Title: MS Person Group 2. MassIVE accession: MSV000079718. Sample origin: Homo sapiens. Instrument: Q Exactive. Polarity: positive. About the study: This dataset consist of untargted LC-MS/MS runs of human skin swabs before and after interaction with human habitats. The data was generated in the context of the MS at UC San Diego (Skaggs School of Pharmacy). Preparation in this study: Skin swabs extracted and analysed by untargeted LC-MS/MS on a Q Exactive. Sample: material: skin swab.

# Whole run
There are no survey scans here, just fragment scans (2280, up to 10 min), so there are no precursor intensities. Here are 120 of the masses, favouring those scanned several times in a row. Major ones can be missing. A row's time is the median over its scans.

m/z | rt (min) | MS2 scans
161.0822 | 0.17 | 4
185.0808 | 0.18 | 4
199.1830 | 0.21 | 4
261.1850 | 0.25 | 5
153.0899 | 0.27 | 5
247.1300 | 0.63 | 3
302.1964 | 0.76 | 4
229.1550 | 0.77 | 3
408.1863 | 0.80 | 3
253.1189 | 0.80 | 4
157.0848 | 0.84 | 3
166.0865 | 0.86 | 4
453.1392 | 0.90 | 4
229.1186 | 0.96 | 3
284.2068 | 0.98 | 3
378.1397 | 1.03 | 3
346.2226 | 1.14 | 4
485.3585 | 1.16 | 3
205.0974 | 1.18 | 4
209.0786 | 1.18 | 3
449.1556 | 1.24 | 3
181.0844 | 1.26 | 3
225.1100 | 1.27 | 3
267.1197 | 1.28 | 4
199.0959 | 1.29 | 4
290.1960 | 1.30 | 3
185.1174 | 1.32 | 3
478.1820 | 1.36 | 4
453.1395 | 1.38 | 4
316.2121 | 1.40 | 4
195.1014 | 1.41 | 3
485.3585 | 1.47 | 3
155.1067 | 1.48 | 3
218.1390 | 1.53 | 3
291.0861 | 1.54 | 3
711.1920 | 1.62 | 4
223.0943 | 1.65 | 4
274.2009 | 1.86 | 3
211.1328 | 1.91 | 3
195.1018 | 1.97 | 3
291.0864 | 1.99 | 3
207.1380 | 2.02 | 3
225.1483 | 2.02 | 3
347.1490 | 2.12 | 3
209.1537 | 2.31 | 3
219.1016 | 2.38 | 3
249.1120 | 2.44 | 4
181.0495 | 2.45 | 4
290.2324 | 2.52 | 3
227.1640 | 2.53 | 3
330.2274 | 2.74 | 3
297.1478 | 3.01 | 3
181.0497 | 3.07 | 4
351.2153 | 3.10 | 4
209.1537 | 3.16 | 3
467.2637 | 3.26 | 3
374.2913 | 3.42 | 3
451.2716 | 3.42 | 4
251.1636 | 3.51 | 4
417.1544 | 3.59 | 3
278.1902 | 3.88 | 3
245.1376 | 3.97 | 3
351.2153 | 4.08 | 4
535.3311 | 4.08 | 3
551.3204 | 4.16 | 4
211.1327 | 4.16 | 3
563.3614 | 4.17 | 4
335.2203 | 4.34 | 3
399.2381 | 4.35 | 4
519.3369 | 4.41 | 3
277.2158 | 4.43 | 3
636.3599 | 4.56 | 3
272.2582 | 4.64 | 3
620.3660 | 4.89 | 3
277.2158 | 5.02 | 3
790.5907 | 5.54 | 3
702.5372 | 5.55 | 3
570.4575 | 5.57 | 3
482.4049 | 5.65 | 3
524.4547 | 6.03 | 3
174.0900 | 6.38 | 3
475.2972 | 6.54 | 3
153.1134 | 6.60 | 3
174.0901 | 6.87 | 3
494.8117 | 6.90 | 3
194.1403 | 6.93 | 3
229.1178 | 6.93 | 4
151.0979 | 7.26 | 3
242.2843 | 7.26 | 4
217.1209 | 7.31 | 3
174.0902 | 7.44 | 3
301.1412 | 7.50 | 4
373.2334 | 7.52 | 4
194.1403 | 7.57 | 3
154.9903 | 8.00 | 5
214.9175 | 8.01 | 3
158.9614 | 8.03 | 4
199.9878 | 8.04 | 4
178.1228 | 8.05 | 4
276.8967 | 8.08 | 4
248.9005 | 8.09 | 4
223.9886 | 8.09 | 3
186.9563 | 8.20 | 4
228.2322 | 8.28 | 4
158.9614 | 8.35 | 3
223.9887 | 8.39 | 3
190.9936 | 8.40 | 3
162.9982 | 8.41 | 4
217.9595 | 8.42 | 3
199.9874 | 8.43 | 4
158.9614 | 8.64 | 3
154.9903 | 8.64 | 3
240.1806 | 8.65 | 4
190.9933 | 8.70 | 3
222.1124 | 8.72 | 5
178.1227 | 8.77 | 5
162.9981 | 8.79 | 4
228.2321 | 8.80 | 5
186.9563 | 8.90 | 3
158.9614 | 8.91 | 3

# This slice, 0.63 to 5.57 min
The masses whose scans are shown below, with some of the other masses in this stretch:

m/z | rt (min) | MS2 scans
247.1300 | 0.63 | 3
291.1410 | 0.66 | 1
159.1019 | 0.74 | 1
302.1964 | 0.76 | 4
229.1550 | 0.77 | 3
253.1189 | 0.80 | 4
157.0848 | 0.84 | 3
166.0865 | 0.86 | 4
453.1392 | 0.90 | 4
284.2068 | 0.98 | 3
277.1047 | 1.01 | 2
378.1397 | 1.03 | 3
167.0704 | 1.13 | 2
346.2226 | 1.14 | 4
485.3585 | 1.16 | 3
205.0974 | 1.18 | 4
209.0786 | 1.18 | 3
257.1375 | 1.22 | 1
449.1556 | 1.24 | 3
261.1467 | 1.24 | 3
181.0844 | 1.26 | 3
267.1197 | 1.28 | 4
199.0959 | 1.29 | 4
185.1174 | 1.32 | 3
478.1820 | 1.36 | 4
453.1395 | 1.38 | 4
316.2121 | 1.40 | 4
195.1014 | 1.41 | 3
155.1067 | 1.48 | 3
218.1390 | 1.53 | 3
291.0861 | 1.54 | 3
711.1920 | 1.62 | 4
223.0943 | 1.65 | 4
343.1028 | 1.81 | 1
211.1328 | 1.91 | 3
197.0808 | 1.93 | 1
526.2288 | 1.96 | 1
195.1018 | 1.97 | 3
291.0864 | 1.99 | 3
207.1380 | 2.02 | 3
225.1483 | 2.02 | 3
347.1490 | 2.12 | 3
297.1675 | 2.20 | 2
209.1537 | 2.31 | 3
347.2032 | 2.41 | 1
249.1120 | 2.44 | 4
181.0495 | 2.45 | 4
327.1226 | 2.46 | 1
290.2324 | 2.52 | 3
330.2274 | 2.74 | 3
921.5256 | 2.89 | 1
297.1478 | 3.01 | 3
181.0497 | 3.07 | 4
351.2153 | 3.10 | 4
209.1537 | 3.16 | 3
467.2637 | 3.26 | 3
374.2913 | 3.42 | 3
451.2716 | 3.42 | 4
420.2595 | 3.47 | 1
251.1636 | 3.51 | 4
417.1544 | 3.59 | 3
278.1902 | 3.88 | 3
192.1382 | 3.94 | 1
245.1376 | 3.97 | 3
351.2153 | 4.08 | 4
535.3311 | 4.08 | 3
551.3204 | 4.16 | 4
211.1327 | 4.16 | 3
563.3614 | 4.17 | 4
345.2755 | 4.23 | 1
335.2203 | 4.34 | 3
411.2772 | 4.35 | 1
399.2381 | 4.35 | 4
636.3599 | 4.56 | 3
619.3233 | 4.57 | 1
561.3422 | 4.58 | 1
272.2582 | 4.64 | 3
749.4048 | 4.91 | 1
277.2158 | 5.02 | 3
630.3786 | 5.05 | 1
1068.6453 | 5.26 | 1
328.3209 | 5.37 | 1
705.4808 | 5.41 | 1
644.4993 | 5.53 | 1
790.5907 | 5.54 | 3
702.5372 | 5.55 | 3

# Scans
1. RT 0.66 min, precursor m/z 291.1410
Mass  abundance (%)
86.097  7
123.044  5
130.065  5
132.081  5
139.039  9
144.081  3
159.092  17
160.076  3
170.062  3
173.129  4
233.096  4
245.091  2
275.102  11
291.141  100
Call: Fragments with one fitting formula: 173.129 C8H17N2O2+, 132.081 C9H10N+, 123.044 C7H7O2+, 86.097 C5H12N+.

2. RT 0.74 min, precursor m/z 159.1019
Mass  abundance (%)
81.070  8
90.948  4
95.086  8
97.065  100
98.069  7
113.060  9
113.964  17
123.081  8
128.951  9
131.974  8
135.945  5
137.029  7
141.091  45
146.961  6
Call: Precursor loses H2O to 141.091. Ion C8H15O3+, likely [M+H]+ of C8H14O3; structure open. A better scan would help confirm this. Confidence 0.79.

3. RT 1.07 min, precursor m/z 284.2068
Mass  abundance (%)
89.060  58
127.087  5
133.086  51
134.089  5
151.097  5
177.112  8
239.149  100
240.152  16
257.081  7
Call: Precursor loses C2H7N to 239.149. Peaks explained: 239.149 C10H23O6+, 151.097 C6H15O4+, 133.086 C6H13O3+, 89.060 C4H9O2+. [M+NH4]+ of C12H26O6; best candidate, uncertain: 3,6,9,12,15-Pentaoxaheptadecan-1-ol, CCOCCOCCOCCOCCOCCO. Confidence 0.53.
Possible structures for C12H26O6 [M+NH4]+ (probability): 3,6,9,12,15-Pentaoxaheptadecan-1-ol, CCOCCOCCOCCOCCOCCO 53%; something else 47%

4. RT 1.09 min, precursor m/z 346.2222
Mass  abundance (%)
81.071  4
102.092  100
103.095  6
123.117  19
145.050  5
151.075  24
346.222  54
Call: Ion C17H32NO6+, likely [M+H]+ of C17H31NO6; structure open. A better scan would help confirm this. Confidence 0.86.
Possible structures for C17H31NO6 [M+H]+ (probability): CC1(C)CC(OC(=O)CCC(=O)OCCO)CC(C)(C)N1CCO (in silico) 13%; CC1(C)CC(OCCOC(=O)CCC(=O)O)CC(C)(C)N1CCO (in silico) 4%; something else 83%

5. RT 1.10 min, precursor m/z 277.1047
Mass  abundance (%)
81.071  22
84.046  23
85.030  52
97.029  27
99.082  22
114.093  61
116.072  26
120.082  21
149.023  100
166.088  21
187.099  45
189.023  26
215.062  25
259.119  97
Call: Fragments with one fitting formula: 97.029 C5H5O2+.

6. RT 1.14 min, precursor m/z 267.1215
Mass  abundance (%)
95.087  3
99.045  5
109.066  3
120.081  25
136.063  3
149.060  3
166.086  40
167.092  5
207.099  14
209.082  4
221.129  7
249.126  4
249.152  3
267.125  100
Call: Fragments with one fitting formula: 120.081 C8H10N+, 99.045 C5H7O2+.

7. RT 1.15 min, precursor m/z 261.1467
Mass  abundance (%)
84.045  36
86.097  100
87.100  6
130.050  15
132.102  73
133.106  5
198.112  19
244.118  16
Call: Fragment formulas: 244.118 C11H18NO5+, 198.112 C10H16NO3+, 132.102 C6H14NO2+, 130.050 C5H8NO3+, 86.097 C5H12N+, 84.045 C4H6NO+. Tentatively gamma-Glutamylleucine, CC(C)CC(NC(=O)CCC(N)C(=O)O)C(=O)O or a related isomer (C11H20N2O5, [M+H]+). Confidence 0.66.
Possible structures for C11H20N2O5 [M+H]+ (probability): gamma-Glutamylleucine, CC(C)CC(NC(=O)CCC(N)C(=O)O)C(=O)O 38%; gamma-Glu-Ile, CCC(C)C(NC(=O)CCC(N)C(=O)O)C(=O)O 11%; 2-[[(4S)-4-amino-4-carboxybutanoyl]amino]hexanoic acid, CCCCC(NC(=O)CCC(N)C(=O)O)C(=O)O 3%; something else 48%

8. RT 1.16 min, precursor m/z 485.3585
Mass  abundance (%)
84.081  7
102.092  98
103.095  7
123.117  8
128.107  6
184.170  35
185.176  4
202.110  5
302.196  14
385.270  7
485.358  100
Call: Fragment formulas: 184.170 C11H22NO+, 102.092 C5H12NO+. [M+H]+ of C26H48N2O6, probably CC1(C)CC(OC(=O)CCC(=O)OC2CC(C)(C)N(CCO)C(C)(C)C2)CC(C)(C)N1CCO. Confidence 0.71.
Possible structures for C26H48N2O6 [M+H]+ (probability): CC1(C)CC(OC(=O)CCC(=O)OC2CC(C)(C)N(CCO)C(C)(C)C2)CC(C)(C)N1CCO 71%; CCON1C(C)(C)CC(OC(=O)CCC(=O)OC2CC(C)(C)N(OCC)C(C)(C)C2)CC1(C)C 4%; something else 25%

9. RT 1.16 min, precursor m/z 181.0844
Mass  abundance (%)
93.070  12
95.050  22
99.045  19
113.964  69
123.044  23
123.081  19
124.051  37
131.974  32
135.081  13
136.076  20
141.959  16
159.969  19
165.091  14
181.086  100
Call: Fragments: 123.044 C7H7O2+, 99.045 C5H7O2+, 95.050 C6H7O+, 93.070 C7H9+. Ion C10H13O3+, likely [M+H]+ of C10H12O3; structure open.

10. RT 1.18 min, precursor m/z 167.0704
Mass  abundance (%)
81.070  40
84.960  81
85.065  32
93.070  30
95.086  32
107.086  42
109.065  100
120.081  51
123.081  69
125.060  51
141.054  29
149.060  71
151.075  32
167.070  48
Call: Precursor loses H2O to 149.060, C2H2O to 125.060, C2H2O3 to 93.070, C3H2O3 to 81.070. Fragments with one fitting formula: 125.060 C7H9O2+, 109.065 C7H9O+, 107.086 C8H11+, 95.086 C7H11+, 81.070 C6H9+.

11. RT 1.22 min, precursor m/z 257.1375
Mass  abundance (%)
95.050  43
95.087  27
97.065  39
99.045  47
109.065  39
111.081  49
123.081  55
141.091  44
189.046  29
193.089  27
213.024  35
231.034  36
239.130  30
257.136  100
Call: Ranked ion formulas (unconfirmed): C13H21O5+, score 0.60. Top candidate: [M+H]+ of C13H20O5. If C13H21O5+: fragment formulas: 141.091 C8H13O2+, 111.081 C7H11O+, 99.045 C5H7O2+.

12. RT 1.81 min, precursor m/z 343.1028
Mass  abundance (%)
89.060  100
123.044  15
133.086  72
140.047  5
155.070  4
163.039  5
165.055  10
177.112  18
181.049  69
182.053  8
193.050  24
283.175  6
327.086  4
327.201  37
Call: Precursor loses C6H10O5 to 181.049. The ion is C15H19O9+. A better scan would help confirm this. Confidence 0.96.
Possible structures for C15H20O10 [M+H-H2O]+ (probability): COc1cc(C(=O)OCC2OC(O)C(O)C(O)C2O)cc(OC)c1O 30%; Benzoic acid + 1O, 2MeO, O-Hex, COc1cc(C(=O)OC2OC(CO)C(O)C(O)C2O)cc(OC)c1O 16%; Glucosyringic acid, COc1cc(C(=O)O)cc(OC)c1OC1OC(CO)C(O)C(O)C1O 6%; something else 48%

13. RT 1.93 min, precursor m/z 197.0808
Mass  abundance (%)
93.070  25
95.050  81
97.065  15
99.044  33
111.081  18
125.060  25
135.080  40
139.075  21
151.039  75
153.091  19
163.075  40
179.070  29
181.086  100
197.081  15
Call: Precursor loses H2O to 179.070, CO2 to 153.091, C2H6O to 151.039, C3H2O3 to 111.081. Fragment formulas: 151.039 C8H7O3+, 95.050 C6H7O+. The ion is C10H13O4+. Confidence 1.00.

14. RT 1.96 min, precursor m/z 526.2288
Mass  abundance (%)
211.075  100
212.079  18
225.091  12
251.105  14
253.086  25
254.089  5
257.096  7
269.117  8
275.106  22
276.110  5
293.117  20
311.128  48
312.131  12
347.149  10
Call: Ion C25H36NO11+, likely [M+NH4]+ of C25H32O11; structure open. A better scan would help confirm this. Confidence 0.92.

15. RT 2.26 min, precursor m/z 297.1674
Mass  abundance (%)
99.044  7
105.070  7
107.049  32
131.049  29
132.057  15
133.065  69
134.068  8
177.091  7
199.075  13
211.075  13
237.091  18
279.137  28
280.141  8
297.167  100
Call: Fragments with one fitting formula: 105.070 C8H9+, 99.044 C5H7O2+.

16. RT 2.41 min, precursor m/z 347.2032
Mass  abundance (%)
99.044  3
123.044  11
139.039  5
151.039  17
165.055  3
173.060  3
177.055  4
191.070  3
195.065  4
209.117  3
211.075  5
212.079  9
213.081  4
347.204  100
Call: Fragments with one fitting formula: 139.039 C7H7O3+, 123.044 C7H7O2+, 99.044 C5H7O2+.

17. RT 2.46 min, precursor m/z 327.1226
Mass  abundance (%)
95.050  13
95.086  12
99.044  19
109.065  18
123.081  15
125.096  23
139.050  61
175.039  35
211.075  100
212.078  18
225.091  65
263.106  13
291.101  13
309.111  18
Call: Precursor loses 2 H2O to 291.101, CH2O2 + H2O to 263.106. Fragment formulas: 225.091 C15H13O2+, 211.075 C14H11O2+. Ion C19H19O5+, likely [M+H]+ of C19H18O5; structure open. Confidence 0.84.
Possible structures for C19H18O5 [M+H]+ (probability): O=C1CCc2ccc(O)c(c2)-c2cc(ccc2O)CCC(=O)C1O 11%; something else 89%

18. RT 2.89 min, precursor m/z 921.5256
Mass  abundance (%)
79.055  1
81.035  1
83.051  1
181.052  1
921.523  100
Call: Ion formula probably C40H82NaO21+. Another ion of the same compound would help confirm this.

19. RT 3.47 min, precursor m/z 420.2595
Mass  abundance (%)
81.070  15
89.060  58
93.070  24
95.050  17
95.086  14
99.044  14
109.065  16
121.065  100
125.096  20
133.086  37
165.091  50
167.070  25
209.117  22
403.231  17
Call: Assigned ions: 165.091 C10H13O2+, 133.086 C6H13O3+, 121.065 C8H9O+, 89.060 C4H9O2+. [M+NH4]+ of C20H34O8, probably OCCOCCOCCOCCOCCOCCOCCOc1ccccc1. Confidence 0.71.
Possible structures for C20H34O8 [M+NH4]+ (probability): OCCOCCOCCOCCOCCOCCOCCOc1ccccc1 71%; something else 29%

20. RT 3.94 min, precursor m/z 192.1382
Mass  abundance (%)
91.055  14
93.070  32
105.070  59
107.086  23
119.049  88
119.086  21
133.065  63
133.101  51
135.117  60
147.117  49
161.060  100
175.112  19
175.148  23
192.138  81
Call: Precursor loses NH3 to 175.112, CH3NO to 147.117, C3H9N to 133.065. Fragments: 135.117 C10H15+, 133.065 C9H9O+, 119.049 C8H7O+. The ion is C12H18NO+. Confidence 1.00.

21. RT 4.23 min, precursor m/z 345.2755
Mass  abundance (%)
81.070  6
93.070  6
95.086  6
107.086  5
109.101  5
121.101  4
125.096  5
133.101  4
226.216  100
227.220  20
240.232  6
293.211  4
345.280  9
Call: Ion C18H37N2O4+, likely [M+H]+ of C18H36N2O4; structure open. Another ion of the same compound would help confirm this. Confidence 0.73.

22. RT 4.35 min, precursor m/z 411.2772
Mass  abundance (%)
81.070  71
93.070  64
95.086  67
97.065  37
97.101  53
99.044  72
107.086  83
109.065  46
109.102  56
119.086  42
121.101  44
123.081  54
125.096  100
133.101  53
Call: Fragments with one fitting formula: 107.086 C8H11+, 99.044 C5H7O2+, 95.086 C7H11+, 93.070 C7H9+, 81.070 C6H9+. Ranked ion formulas (unconfirmed): C20H43O6S+, score 0.08.

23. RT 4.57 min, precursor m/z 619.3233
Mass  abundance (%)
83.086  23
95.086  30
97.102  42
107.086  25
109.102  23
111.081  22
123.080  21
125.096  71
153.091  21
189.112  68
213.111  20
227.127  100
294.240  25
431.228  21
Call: Ion formula probably C32H47N2O10+. The call may need more than this one scan. Confidence 0.61.
Possible structures for C16H23NO5 [2M+H]+ (probability): COC(=O)C1(C(O)C2C=CCCC2)NC(=O)C2CCOC21C 27%; CN1C(=O)C(CCO)C2(C)OC(=O)C12C(O)C1C=CCCC1 3%; something else 70%

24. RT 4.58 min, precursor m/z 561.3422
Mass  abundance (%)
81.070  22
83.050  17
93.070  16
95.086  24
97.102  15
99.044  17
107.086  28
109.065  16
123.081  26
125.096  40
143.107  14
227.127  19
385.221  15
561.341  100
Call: Ranked ion formulas (unconfirmed): C32H49O8+, score 0.84. If C32H49O8+: assigned product ions: 107.086 C8H11+, 99.044 C5H7O2+, 95.086 C7H11+, 81.070 C6H9+.

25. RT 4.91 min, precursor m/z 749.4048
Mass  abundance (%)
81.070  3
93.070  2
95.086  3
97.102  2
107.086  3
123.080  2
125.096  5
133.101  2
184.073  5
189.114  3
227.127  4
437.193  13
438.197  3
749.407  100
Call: Fragments with one fitting formula: 107.086 C8H11+, 97.102 C7H13+, 95.086 C7H11+, 93.070 C7H9+, 81.070 C6H9+.

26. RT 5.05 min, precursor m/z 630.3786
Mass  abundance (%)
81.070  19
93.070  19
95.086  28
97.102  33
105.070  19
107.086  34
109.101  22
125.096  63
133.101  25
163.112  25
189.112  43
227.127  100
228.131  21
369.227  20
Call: Ranked ion formulas (unconfirmed): C39H52NO6+, score 0.62. If C39H52NO6+: fragment formulas: 227.127 C12H19O4+, 189.112 C9H17O4+, 133.101 C10H13+, 107.086 C8H11+, 97.102 C7H13+, 95.086 C7H11+.

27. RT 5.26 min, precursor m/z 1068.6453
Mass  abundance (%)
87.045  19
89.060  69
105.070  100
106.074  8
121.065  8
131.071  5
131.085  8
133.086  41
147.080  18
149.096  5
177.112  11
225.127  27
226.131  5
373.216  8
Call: Fragments with one fitting formula: 133.086 C6H13O3+, 131.085 C10H11+, 105.070 C8H9+, 89.060 C4H9O2+, 87.045 C4H7O2+.

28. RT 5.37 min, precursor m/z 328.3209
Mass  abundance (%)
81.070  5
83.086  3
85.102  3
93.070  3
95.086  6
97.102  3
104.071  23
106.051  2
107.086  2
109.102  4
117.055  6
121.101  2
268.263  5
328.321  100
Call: Assigned ions: 104.071 C4H10NO2+, 95.086 C7H11+, 81.070 C6H9+. Ion C20H42NO2+, likely [M+H]+ of C20H41NO2; structure open. Confidence 0.73.

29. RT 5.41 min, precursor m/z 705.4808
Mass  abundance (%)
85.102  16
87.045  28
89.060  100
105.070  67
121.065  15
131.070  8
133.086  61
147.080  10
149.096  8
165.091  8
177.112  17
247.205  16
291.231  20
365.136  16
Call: Fragment formulas: 133.086 C6H13O3+, 105.070 C8H9+, 89.060 C4H9O2+. Tentatively CCCCCCCCCc1ccc(OCCOCCOCCOCCOCCOCCOCCOCCOCCOCCOCCO)cc1 or a related isomer (C37H68O12, [M+H]+). Confidence 0.52. Likely class: Phenol ethers.
Possible structures for C37H68O12 [M+H]+ (probability): CCCCCCCCCc1ccc(OCCOCCOCCOCCOCCOCCOCCOCCOCCOCCOCCO)cc1 38%; CCCCCCC(C)(C)c1ccc(OCCOCCOCCOCCOCCOCCOCCOCCOCCOCCOCCO)cc1 4%; CCC(C)CCC(CC)c1ccc(OCCOCCOCCOCCOCCOCCOCCOCCOCCOCCOCCO)cc1 3%; something else 55%

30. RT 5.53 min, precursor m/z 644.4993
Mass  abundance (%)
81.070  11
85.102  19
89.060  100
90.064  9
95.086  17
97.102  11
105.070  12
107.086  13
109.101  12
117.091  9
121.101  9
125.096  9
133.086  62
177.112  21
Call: Fragments with one fitting formula: 133.086 C6H13O3+, 107.086 C8H11+, 95.086 C7H11+, 89.060 C4H9O2+, 85.102 C6H13+.

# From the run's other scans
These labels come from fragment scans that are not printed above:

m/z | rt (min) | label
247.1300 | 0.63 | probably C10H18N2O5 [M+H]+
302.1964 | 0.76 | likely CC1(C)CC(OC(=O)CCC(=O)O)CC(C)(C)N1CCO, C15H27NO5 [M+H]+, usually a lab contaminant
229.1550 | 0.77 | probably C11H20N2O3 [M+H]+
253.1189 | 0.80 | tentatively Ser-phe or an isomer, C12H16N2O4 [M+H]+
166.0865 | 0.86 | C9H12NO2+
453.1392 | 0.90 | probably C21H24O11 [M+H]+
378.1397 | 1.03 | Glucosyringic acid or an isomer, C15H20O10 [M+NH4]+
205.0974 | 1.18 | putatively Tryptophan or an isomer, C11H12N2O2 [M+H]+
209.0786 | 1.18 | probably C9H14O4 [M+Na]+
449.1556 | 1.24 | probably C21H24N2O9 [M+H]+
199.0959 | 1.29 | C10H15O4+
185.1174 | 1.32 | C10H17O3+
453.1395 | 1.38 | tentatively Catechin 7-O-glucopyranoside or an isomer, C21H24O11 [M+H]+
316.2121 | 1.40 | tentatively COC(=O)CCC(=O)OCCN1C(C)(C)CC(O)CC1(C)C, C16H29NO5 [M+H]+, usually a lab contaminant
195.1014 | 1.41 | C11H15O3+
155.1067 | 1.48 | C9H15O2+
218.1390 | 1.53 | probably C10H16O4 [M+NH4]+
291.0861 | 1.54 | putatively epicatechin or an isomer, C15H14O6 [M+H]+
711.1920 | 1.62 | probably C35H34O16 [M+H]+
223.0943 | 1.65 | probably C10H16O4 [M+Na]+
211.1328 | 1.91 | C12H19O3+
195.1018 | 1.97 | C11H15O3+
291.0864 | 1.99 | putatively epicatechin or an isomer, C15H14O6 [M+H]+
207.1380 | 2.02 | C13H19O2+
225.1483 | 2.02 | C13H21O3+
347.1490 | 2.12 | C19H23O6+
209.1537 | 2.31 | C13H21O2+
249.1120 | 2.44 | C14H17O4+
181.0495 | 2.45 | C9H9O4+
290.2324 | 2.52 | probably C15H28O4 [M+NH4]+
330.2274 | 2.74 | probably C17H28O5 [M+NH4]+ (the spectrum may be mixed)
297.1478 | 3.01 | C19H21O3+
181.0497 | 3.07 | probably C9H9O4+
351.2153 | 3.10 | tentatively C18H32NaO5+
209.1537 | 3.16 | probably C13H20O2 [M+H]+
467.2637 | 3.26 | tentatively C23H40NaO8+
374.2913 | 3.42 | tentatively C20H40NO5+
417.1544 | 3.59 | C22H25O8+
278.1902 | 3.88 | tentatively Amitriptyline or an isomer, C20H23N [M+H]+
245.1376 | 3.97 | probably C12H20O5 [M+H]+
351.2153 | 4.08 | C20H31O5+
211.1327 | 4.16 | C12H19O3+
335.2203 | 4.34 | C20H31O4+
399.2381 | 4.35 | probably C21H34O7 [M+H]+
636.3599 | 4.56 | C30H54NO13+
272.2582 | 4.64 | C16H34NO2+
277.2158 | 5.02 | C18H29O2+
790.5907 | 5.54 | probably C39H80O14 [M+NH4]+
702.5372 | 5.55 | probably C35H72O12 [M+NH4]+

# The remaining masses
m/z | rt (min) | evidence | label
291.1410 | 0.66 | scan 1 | unlabelled
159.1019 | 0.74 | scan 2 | probably C8H14O3 [M+H]+
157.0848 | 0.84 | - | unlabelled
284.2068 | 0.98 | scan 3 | tentatively 3,6,9,12,15-Pentaoxaheptadecan-1-ol, C12H26O6 [M+NH4]+, usually a lab contaminant
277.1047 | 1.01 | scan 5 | unlabelled
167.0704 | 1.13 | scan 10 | unlabelled
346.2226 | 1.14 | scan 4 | probably C17H31NO6 [M+H]+
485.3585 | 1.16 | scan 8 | likely CC1(C)CC(OC(=O)CCC(=O)OC2CC(C)(C)N(CCO)C(C)(C)C2)CC(C)(C)N1CCO, C26H48N2O6 [M+H]+, usually a lab contaminant
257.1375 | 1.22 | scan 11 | unlabelled
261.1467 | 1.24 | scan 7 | tentatively gamma-Glutamylleucine or an isomer, C11H20N2O5 [M+H]+
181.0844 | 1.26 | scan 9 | probably C10H12O3 [M+H]+
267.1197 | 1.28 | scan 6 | unlabelled
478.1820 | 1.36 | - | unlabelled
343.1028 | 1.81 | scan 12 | probably C15H19O9+
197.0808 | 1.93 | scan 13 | C10H13O4+
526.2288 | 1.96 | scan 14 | probably C25H32O11 [M+NH4]+
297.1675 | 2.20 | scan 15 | unlabelled
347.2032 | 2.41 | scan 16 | unlabelled
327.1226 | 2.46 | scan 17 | probably C19H18O5 [M+H]+
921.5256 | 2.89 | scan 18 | tentatively C40H82NaO21+
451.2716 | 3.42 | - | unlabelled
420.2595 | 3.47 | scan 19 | likely OCCOCCOCCOCCOCCOCCOCCOc1ccccc1, C20H34O8 [M+NH4]+, usually a lab contaminant
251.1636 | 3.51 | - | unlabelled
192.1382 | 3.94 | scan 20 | C12H18NO+
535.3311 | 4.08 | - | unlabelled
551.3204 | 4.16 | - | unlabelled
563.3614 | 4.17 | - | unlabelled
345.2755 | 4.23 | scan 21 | probably C18H36N2O4 [M+H]+
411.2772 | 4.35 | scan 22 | unlabelled
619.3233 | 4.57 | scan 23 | tentatively C32H47N2O10+
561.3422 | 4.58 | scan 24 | unlabelled
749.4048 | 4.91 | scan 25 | unlabelled
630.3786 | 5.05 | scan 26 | unlabelled
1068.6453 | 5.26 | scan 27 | unlabelled
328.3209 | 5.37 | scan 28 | probably C20H41NO2 [M+H]+
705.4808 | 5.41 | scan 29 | tentatively CCCCCCCCCc1ccc(OCCOCCOCCOCCOCCOCCOCCOCCOCCOCCOCCO)cc1 or an isomer, C37H68O12 [M+H]+, usually a lab contaminant
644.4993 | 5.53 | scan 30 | unlabelled